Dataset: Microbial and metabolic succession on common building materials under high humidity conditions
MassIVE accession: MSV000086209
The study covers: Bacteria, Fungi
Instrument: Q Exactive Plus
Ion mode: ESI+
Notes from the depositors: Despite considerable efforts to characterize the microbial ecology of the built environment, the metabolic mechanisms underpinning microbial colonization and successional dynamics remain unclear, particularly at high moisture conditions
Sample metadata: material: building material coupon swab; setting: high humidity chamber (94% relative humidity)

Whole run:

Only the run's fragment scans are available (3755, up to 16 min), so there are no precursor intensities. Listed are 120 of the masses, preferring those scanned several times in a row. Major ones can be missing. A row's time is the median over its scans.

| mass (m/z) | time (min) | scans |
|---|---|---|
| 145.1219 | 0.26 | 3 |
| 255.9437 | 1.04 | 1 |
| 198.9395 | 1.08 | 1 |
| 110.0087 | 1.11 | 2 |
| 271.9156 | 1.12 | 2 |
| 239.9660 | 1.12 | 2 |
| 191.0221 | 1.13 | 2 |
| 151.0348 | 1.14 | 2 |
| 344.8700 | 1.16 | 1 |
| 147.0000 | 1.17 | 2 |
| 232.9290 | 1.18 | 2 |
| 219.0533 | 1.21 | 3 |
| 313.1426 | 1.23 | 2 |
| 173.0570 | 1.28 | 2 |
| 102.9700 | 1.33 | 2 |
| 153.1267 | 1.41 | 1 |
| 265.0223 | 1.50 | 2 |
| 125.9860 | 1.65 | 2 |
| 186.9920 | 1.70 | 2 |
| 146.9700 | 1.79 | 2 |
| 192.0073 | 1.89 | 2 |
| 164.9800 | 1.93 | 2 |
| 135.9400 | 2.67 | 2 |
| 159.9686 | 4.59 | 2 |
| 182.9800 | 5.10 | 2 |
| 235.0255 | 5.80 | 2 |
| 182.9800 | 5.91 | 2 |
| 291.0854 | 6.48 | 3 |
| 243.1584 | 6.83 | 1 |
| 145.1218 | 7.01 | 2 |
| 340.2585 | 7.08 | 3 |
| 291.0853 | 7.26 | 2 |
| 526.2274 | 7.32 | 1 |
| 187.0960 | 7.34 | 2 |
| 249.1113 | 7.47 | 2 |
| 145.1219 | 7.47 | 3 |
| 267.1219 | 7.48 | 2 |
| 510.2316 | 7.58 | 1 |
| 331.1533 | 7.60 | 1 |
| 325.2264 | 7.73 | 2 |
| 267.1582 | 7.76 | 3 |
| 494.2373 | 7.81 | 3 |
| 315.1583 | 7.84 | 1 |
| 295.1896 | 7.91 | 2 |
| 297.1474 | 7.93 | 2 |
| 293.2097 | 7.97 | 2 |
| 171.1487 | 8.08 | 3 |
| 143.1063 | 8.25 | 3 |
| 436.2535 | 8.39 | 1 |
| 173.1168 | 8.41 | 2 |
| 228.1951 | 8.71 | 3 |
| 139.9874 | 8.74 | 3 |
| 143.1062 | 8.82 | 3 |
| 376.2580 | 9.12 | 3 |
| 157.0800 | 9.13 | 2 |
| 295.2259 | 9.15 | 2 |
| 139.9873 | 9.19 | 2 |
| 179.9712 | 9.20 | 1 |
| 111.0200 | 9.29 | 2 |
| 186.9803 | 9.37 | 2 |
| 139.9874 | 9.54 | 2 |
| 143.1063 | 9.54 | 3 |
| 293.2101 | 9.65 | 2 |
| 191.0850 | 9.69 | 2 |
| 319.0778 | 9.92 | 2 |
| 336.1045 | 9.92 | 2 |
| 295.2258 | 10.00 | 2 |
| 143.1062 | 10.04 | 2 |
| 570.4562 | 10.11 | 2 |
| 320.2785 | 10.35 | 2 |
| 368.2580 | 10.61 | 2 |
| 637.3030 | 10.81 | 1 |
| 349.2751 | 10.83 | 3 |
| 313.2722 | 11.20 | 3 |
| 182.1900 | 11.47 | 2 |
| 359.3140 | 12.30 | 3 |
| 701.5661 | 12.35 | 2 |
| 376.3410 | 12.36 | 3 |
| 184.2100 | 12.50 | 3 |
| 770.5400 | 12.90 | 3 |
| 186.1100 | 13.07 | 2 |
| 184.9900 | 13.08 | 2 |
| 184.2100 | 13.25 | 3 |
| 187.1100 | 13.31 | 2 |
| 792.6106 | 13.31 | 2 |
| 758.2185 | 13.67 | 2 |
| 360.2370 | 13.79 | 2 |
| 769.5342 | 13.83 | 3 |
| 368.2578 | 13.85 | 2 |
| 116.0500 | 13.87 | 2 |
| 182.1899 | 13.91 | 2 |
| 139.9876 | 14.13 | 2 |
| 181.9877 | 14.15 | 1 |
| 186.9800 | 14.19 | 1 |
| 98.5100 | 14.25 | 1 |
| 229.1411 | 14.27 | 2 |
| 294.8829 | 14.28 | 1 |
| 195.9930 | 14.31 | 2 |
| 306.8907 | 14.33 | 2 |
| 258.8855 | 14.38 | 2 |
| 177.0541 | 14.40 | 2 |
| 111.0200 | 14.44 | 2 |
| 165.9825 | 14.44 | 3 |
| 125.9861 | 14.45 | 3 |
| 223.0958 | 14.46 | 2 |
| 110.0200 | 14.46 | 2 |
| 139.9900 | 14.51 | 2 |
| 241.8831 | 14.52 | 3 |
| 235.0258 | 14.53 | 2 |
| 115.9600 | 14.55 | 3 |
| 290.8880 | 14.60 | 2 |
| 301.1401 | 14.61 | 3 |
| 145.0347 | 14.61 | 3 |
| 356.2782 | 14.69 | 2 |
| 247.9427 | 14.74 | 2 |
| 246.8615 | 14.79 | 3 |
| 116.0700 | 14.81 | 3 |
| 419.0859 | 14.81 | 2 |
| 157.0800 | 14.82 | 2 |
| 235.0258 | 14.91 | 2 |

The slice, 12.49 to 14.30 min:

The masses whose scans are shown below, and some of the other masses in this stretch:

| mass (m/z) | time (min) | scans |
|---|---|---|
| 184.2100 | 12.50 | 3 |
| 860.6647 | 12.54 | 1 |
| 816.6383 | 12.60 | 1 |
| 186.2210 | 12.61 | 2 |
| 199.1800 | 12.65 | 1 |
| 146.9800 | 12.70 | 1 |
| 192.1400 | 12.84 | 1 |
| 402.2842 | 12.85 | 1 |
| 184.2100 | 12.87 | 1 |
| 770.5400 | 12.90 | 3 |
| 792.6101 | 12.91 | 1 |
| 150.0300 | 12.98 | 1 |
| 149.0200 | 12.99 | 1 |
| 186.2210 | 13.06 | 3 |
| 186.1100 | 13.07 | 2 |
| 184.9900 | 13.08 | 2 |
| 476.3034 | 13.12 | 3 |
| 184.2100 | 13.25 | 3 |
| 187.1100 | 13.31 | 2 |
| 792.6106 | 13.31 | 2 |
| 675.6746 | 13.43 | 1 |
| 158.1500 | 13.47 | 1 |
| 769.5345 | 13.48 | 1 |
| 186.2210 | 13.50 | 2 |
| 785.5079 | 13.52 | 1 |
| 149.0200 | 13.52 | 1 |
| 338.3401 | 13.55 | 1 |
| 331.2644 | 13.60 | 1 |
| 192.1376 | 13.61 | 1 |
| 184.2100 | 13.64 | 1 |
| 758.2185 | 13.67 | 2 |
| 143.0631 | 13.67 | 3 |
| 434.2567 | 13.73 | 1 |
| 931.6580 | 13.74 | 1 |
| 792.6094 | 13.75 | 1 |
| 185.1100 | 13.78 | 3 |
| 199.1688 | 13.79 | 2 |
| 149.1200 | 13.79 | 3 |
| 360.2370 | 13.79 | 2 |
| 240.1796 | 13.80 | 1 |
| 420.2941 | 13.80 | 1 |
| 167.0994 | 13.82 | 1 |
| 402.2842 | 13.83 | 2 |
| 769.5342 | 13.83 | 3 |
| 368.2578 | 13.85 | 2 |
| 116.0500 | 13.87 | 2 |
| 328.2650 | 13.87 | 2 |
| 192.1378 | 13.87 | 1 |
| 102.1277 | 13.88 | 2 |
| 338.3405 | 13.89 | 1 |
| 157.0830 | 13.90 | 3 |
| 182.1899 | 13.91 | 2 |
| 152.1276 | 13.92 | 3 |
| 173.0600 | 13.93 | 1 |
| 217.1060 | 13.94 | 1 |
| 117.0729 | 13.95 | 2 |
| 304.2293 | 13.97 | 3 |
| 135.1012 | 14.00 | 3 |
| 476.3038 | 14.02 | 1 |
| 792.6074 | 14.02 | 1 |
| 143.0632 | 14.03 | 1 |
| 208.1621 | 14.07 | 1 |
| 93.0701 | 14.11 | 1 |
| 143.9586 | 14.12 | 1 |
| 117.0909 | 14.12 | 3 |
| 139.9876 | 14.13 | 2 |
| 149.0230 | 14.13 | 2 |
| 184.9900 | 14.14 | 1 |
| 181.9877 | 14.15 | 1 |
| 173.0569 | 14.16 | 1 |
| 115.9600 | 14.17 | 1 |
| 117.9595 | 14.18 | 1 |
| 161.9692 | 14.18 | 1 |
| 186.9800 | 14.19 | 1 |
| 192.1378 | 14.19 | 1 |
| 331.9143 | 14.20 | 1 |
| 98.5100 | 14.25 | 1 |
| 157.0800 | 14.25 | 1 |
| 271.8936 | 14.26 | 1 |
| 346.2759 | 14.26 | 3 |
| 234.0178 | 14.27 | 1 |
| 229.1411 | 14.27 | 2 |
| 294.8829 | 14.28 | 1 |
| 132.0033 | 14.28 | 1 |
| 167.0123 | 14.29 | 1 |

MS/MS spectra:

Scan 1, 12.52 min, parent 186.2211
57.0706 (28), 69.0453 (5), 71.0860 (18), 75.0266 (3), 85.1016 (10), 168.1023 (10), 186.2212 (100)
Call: The ion is C12H28N+. (p = 1.00).
Assigned peaks:
186.2212 C12H28N+ (precursor)
85.1016 C6H13+
71.0860 C5H11+
57.0706 C4H9+

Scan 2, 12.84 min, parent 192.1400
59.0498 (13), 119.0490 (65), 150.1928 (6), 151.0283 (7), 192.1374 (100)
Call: The ion is C12H18NO+. (p = 0.91).
Assigned peaks:
192.1374 C12H18NO+ (precursor)
119.0490 C8H7O+ (loss of C4H11N)
59.0498 C3H7O+

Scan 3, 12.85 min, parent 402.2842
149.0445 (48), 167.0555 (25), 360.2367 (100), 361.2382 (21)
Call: Likely siloxane background ion. (p = 0.95)

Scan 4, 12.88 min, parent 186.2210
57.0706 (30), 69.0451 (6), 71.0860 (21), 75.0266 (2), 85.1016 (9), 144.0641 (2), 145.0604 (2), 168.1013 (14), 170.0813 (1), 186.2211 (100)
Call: The ion is C12H28N+. (p = 1.00).
Assigned peaks:
186.2211 C12H28N+ (precursor)
85.1016 C6H13+
71.0860 C5H11+
57.0706 C4H9+

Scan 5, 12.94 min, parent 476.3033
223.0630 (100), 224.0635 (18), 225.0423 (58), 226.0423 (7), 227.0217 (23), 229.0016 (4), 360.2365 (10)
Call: Likely siloxane background ion. (p = 0.95)

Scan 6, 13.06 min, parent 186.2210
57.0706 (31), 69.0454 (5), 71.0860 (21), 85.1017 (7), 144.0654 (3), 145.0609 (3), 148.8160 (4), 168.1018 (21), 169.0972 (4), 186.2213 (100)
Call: The ion is C12H28N+. (p = 1.00).
Assigned peaks:
186.2213 C12H28N+ (precursor)
85.1017 C6H13+
71.0860 C5H11+
57.0706 C4H9+

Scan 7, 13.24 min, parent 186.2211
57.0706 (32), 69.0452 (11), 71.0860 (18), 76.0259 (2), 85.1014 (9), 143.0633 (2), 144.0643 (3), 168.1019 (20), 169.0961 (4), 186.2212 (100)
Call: The ion is C12H28N+. (p = 1.00).
Assigned peaks:
186.2212 C12H28N+ (precursor)
85.1014 C6H13+
71.0860 C5H11+
57.0706 C4H9+

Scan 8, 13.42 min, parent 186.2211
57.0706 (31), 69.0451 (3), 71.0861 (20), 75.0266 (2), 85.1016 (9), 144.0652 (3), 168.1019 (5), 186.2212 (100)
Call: The ion is C12H28N+. (p = 1.00).
Assigned peaks:
186.2212 C12H28N+ (precursor)
85.1016 C6H13+
71.0861 C5H11+
57.0706 C4H9+

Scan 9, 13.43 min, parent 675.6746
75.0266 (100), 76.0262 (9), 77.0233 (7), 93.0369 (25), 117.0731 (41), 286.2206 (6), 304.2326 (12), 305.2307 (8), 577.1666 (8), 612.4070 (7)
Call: The ion is C44H87N2O2+. A better scan would help confirm this. Some main peaks are unassigned, so the spectrum may be mixed.

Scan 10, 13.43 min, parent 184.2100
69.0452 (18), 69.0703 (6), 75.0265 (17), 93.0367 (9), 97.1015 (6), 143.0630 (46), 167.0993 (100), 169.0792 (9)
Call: Unassigned.

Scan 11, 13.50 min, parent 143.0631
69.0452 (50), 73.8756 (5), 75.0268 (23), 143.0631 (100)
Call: C6H11N2S+; most likely C6H10N2S as [M+H]+. No structure assigned. (p = 0.90).
Assigned peaks:
143.0631 C6H11N2S+ (precursor)
75.0268 C3H7S+ (loss of C3H4N2)
69.0452 C3H5N2+ (loss of C3H6S)

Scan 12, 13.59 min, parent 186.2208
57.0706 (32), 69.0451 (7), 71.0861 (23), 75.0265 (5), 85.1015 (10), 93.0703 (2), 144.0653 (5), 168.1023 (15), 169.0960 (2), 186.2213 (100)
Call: The ion is C12H28N+. (p = 1.00).
Assigned peaks:
186.2213 C12H28N+ (precursor)
85.1015 C6H13+
71.0861 C5H11+
57.0706 C4H9+

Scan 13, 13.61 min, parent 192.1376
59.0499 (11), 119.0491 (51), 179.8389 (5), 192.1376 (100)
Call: The ion is C12H18NO+. (p = 1.00). Class: Benzene and substituted derivatives.
Assigned peaks:
192.1376 C12H18NO+ (precursor)
119.0491 C8H7O+ (loss of C4H11N)
59.0499 C3H7O+

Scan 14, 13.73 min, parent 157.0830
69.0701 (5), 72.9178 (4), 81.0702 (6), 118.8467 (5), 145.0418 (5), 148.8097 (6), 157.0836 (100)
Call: The ion is C6H14NaO3+. Another ion of the same compound would help confirm this.

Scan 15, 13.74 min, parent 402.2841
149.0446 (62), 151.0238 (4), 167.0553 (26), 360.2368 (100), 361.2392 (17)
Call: Likely siloxane background ion. (p = 0.95)

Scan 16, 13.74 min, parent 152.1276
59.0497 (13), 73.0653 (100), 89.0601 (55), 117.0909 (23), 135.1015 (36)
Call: Likely 2-(2-Ethoxyethoxy)ethanol, CCOCCOCCO (C6H14O3, [M+NH4]+). (p = 0.81).
Assigned peaks:
135.1015 C6H15O3+ (loss of NH3)
117.0909 C6H13O2+ (loss of H2O + NH3)
89.0601 C4H9O2+
73.0653 C4H9O+ from *CCOCC
59.0497 C3H7O+
Structure candidates for C6H14O3 [M+NH4]+, most likely first:
2-(2-Ethoxyethoxy)ethanol, CCOCCOCCO, p=81%
other, p=19%

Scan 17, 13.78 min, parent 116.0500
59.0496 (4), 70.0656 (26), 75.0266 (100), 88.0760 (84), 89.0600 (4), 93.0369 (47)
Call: No confident match or formula.

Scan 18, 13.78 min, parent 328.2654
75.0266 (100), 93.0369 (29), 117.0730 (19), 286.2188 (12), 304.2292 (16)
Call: Mass differences fit C3H6 to 286.2188. Formula candidates: C19H38NOS+ 0.46.

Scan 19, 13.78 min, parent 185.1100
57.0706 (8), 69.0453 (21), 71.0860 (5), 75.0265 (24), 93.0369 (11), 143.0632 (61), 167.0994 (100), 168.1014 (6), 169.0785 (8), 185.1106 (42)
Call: Mass differences fit H2O to 167.0994, C3H6 to 143.0632. Small ions: 69.0453 C3H5N2+, 57.0706 C4H9+.

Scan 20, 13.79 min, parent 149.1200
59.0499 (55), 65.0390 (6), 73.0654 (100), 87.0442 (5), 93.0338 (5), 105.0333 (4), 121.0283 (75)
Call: No annotation.

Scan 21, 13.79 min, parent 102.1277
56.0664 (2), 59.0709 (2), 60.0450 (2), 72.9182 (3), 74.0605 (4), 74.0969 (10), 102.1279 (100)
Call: The ion is C6H16N+. A better scan would help confirm this.

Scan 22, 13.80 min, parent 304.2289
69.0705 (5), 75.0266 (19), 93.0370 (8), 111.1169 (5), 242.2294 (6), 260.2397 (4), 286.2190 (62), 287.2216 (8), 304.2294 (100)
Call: Mass differences fit H2O to 286.2190. Small ions: 111.1169 C8H15+, 69.0705 C5H9+. Formula candidates: C16H34NO2S+ 0.28.

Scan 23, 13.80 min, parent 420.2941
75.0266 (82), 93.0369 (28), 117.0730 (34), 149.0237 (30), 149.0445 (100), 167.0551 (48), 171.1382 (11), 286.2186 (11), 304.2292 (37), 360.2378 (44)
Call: Small ions: 171.1382 C10H19O2+, 149.0445 C5H9O5+. Formula candidates: C22H46NO2S2+ 0.47.

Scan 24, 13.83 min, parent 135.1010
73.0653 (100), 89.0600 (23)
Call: Likely 2-(2-Ethoxyethoxy)ethanol, CCOCCOCCO (C6H14O3, [M+H]+). (p = 0.80).
Assigned peaks:
89.0600 C4H9O2+ (loss of C2H6O)
73.0653 C4H9O+ from *CCOCC
Structure candidates for C6H14O3 [M+H]+, most likely first:
2-(2-Ethoxyethoxy)ethanol, CCOCCOCCO, p=80%
other, p=20%

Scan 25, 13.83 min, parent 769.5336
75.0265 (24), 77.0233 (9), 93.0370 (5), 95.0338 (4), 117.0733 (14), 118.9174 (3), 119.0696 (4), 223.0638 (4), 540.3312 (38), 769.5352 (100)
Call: Small ions: 119.0696 C5H11O3+, 77.0233 C2H5O3+.

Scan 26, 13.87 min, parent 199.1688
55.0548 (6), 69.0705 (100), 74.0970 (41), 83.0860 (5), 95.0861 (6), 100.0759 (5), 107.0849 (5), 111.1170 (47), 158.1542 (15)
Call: C12H23O2+; most likely C12H22O2 as [M+H]+. No structure assigned. (p = 0.95).
Assigned peaks:
111.1170 C8H15+ (loss of C4H8O2)
107.0849 C8H11+
95.0861 C7H11+
83.0860 C6H11+
69.0705 C5H9+
55.0548 C4H7+

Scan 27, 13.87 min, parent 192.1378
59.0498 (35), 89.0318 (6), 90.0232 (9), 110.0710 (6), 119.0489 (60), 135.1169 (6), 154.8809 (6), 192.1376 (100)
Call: The ion is C12H18NO+. (p = 1.00).
Assigned peaks:
192.1376 C12H18NO+ (precursor)
135.1169 C10H15+ (loss of C2H3NO)
119.0489 C8H7O+ (loss of C4H11N)
59.0498 C3H7O+

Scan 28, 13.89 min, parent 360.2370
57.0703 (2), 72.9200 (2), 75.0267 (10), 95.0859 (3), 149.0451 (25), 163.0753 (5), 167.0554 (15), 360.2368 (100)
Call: Likely siloxane background ion. (p = 0.95)

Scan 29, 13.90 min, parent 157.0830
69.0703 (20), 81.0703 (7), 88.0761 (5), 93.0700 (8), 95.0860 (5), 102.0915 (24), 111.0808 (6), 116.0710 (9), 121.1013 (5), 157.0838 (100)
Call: The ion is C6H14NaO3+. Another ion of the same compound would help confirm this.

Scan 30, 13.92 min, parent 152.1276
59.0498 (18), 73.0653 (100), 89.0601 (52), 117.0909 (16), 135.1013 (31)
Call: Likely 2-(2-Ethoxyethoxy)ethanol, CCOCCOCCO (C6H14O3, [M+NH4]+). (p = 0.81). Class: Organooxygen compounds.
Assigned peaks:
135.1013 C6H15O3+ (loss of NH3)
117.0909 C6H13O2+ (loss of H2O + NH3)
89.0601 C4H9O2+
73.0653 C4H9O+ from *CCOCC
59.0498 C3H7O+
Structure candidates for C6H14O3 [M+NH4]+, most likely first:
2-(2-Ethoxyethoxy)ethanol, CCOCCOCCO, p=81%
other, p=19%

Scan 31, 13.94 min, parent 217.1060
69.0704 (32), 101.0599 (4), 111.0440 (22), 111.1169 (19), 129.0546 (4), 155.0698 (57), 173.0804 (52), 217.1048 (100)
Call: Formula candidates: C10H17O5+ 0.81; C9H14N4NaO+ 0.18. The first would be C10H16O5 as [M+H]+. Under C10H17O5+: peaks explained: 173.0804 C8H13O4+, 155.0698 C8H11O3+, 129.0546 C6H9O3+, 111.1169 C8H15+, 111.0440 C6H7O2+, 101.0599 C5H9O2+, 69.0704 C5H9+. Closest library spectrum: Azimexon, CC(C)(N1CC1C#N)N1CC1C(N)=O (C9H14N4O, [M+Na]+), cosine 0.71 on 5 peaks; too weak to name it.

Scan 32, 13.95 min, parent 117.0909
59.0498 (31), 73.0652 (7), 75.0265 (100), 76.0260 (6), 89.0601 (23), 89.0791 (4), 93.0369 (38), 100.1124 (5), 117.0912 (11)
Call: The ion is C6H13O2+. A better scan would help confirm this. Some main peaks are unassigned, so the spectrum may be mixed.

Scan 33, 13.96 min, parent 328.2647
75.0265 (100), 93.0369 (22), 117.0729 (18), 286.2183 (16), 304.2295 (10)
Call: Mass differences fit C3H6 to 286.2183. Formula candidates: C19H38NOS+ 0.30.

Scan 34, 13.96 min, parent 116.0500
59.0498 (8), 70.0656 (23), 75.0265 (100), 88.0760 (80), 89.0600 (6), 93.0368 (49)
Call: Unassigned.

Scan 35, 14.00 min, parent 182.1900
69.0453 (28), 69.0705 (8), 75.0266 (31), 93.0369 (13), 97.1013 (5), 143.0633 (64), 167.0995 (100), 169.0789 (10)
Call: The ion is C12H24N+. Some main peaks are unassigned, so the spectrum may be mixed.

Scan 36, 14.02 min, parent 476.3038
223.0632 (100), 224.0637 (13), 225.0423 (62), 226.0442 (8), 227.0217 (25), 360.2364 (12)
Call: Likely siloxane background ion. (p = 0.95)

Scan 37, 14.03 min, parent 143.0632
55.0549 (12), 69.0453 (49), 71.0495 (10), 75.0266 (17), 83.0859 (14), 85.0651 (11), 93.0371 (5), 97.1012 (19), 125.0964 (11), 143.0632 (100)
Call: C6H11N2S+; most likely C6H10N2S as [M+H]+. No structure assigned. A better scan would help confirm this. (p = 0.81).
Assigned peaks:
143.0632 C6H11N2S+ (precursor)
83.0859 C6H11+ (loss of N2S)
75.0266 C3H7S+ (loss of C3H4N2)
69.0453 C3H5N2+ (loss of C3H6S)
55.0549 C4H7+ (loss of C2H4N2S)
Structure candidates for C6H10N2S [M+H]+, most likely first:
3-imidazol-1-ylpropane-1-thiol, SCCCn1ccnc1, p=43%
1-imidazol-1-ylpropane-2-thiol, CC(S)Cn1ccnc1, p=3%
other, p=54%

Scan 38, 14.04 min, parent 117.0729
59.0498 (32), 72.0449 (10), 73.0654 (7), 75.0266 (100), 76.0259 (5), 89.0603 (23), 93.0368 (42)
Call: Mass differences fit C3H6 to 75.0266.

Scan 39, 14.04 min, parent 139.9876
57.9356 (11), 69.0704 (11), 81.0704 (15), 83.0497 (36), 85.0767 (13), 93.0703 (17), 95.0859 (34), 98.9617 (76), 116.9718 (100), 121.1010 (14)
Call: Likely inorganic or metal-containing ion. A better scan would help confirm this. (p = 0.78)

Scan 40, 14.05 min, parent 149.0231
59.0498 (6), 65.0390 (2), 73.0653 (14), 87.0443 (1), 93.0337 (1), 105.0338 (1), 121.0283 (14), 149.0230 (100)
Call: The ion is C8H5O3+.

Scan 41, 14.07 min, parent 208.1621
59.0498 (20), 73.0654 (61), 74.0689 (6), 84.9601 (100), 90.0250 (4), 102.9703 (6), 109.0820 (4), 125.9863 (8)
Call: Best ion formula, uncertain: C10H23O4+. The selected precursor is its M+1 isotope peak.

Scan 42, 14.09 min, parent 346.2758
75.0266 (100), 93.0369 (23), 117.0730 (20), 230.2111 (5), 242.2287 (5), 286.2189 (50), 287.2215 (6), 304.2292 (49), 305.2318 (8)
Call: Mass differences fit C3H6 to 304.2292. Formula candidates: C19H40NO2S+ 0.11.

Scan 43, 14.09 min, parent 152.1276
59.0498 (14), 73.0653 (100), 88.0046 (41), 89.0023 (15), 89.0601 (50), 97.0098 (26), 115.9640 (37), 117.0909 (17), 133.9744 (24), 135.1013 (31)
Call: [M+NH4]+ of C6H14O3; best candidate, uncertain: 2-(2-Ethoxyethoxy)ethanol, CCOCCOCCO. (p = 0.64).
Assigned peaks:
135.1013 C6H15O3+ (loss of NH3)
117.0909 C6H13O2+ (loss of H2O + NH3)
89.0601 C4H9O2+
73.0653 C4H9O+
59.0498 C3H7O+
Structure candidates for C6H14O3 [M+NH4]+, most likely first:
2-(2-Ethoxyethoxy)ethanol, CCOCCOCCO, p=64%
other, p=36%

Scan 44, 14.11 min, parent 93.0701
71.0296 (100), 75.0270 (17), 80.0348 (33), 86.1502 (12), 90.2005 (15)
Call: Best ion formula, uncertain: C7H9+. May be an in-source fragment. Some main peaks are unassigned, so the spectrum may be mixed.

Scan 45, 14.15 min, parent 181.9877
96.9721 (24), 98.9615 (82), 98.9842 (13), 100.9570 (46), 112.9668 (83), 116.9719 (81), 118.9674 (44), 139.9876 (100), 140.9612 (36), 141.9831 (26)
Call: Likely inorganic or metal-containing ion. (p = 0.80)

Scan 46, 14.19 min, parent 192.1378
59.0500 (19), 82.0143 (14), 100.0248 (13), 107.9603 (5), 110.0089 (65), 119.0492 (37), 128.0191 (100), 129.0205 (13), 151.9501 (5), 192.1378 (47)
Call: Best ion formula, uncertain: C12H18NO+. A better scan would help confirm this. Some main peaks are unassigned, so the spectrum may be mixed.

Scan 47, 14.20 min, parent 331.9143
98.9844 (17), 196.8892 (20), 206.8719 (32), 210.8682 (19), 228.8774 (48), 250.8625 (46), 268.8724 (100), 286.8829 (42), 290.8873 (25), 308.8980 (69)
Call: Likely inorganic or metal-containing ion. (p = 0.80)

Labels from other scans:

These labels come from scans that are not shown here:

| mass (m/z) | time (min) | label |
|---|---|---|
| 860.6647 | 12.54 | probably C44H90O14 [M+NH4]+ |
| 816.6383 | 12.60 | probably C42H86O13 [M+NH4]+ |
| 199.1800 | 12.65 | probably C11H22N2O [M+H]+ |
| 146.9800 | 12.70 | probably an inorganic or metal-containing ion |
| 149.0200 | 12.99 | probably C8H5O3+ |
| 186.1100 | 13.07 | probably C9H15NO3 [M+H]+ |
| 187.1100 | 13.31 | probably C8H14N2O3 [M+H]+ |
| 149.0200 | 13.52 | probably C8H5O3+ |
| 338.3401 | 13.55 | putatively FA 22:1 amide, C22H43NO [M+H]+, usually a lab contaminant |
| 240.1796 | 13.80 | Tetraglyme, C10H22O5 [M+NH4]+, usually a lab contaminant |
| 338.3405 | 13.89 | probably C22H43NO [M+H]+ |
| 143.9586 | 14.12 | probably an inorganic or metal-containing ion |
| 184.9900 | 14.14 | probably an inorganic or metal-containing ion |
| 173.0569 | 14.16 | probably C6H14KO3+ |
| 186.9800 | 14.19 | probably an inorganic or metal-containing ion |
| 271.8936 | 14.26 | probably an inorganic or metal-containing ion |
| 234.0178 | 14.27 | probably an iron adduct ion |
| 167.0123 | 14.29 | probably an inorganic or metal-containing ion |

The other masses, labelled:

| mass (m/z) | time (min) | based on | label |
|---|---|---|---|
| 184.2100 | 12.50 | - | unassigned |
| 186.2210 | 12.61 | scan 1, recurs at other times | C12H28N+ (perhaps background, or a peak's tail) |
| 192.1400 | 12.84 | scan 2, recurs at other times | C12H18NO+ (perhaps background, or a peak's tail) |
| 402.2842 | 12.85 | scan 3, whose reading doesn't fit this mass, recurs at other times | unassigned (perhaps background, or a peak's tail) |
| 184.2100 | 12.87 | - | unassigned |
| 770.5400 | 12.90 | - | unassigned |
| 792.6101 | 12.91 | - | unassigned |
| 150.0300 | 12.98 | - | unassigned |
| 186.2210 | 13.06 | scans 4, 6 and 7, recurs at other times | C12H28N+ (perhaps background, or a peak's tail) |
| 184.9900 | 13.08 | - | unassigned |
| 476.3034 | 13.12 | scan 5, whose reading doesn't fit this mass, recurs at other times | unassigned (perhaps background, or a peak's tail) |
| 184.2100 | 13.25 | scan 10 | unassigned |
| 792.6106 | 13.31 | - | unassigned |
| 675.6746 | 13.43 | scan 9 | probably C44H87N2O2+ (the spectrum may be mixed) |
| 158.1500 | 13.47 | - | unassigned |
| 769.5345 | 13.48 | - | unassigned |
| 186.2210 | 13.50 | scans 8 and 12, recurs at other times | C12H28N+ (perhaps background, or a peak's tail) |
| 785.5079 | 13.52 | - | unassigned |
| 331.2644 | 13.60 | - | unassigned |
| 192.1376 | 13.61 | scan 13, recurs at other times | C12H18NO+ (perhaps background, or a peak's tail) |
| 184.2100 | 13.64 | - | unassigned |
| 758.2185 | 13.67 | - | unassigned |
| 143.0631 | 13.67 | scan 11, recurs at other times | probably C6H10N2S [M+H]+ (perhaps background, or a peak's tail) |
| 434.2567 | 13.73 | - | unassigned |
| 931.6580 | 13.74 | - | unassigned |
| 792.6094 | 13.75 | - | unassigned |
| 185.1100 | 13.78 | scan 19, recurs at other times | unassigned (perhaps background, or a peak's tail) |
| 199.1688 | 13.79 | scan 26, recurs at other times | probably C12H22O2 [M+H]+ (perhaps background, or a peak's tail) |
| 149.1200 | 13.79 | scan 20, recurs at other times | unassigned (perhaps background, or a peak's tail) |
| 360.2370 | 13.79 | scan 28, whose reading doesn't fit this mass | unassigned |
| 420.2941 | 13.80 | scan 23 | unassigned |
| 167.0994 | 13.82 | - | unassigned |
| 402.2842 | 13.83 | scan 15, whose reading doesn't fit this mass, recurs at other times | unassigned (perhaps background, or a peak's tail) |
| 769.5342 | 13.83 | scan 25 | unassigned |
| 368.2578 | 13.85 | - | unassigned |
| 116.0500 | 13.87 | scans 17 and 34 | unassigned |
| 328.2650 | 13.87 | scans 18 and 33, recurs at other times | unassigned (perhaps background, or a peak's tail) |
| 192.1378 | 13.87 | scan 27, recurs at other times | C12H18NO+ (perhaps background, or a peak's tail) |
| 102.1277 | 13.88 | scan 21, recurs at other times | probably C6H16N+ (perhaps background, or a peak's tail) |
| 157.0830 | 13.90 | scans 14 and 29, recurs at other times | probably C6H14NaO3+ (perhaps background, or a peak's tail) |
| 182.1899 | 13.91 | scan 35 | probably C12H24N+ (the spectrum may be mixed) |
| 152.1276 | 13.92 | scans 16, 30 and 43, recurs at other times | likely 2-(2-Ethoxyethoxy)ethanol, C6H14O3 [M+NH4]+, usually a lab contaminant (perhaps background, or a peak's tail) |
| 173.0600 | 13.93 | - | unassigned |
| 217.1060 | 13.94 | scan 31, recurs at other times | unassigned (perhaps background, or a peak's tail) |
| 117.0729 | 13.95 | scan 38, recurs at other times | unassigned (perhaps background, or a peak's tail) |
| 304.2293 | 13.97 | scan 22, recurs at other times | unassigned (perhaps background, or a peak's tail) |
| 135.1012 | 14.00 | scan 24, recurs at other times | likely 2-(2-Ethoxyethoxy)ethanol, C6H14O3 [M+H]+, usually a lab contaminant (perhaps background, or a peak's tail) |
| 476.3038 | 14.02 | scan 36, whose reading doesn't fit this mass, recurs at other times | unassigned (perhaps background, or a peak's tail) |
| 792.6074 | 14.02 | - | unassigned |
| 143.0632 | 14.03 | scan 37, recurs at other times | probably C6H10N2S [M+H]+ (perhaps background, or a peak's tail) |
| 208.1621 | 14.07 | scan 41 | perhaps an isotope peak of C10H23O4+ |
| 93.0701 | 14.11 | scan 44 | tentatively C7H9+ (the spectrum may be mixed) |
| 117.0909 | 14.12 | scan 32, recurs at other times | probably C6H13O2+ (the spectrum may be mixed) (perhaps background, or a peak's tail) |
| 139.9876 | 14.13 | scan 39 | probably an inorganic or metal-containing ion |
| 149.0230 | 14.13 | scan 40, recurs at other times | probably C8H5O3+ (perhaps background, or a peak's tail) |
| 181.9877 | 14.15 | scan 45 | probably an inorganic or metal-containing ion |
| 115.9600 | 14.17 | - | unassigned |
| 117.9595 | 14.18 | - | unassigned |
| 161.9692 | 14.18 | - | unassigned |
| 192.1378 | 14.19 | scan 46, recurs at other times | tentatively C12H18NO+ (the spectrum may be mixed) (perhaps background, or a peak's tail) |
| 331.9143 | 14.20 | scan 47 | probably an inorganic or metal-containing ion |
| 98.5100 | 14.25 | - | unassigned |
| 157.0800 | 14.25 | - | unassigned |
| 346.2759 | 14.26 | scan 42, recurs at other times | unassigned (perhaps background, or a peak's tail) |
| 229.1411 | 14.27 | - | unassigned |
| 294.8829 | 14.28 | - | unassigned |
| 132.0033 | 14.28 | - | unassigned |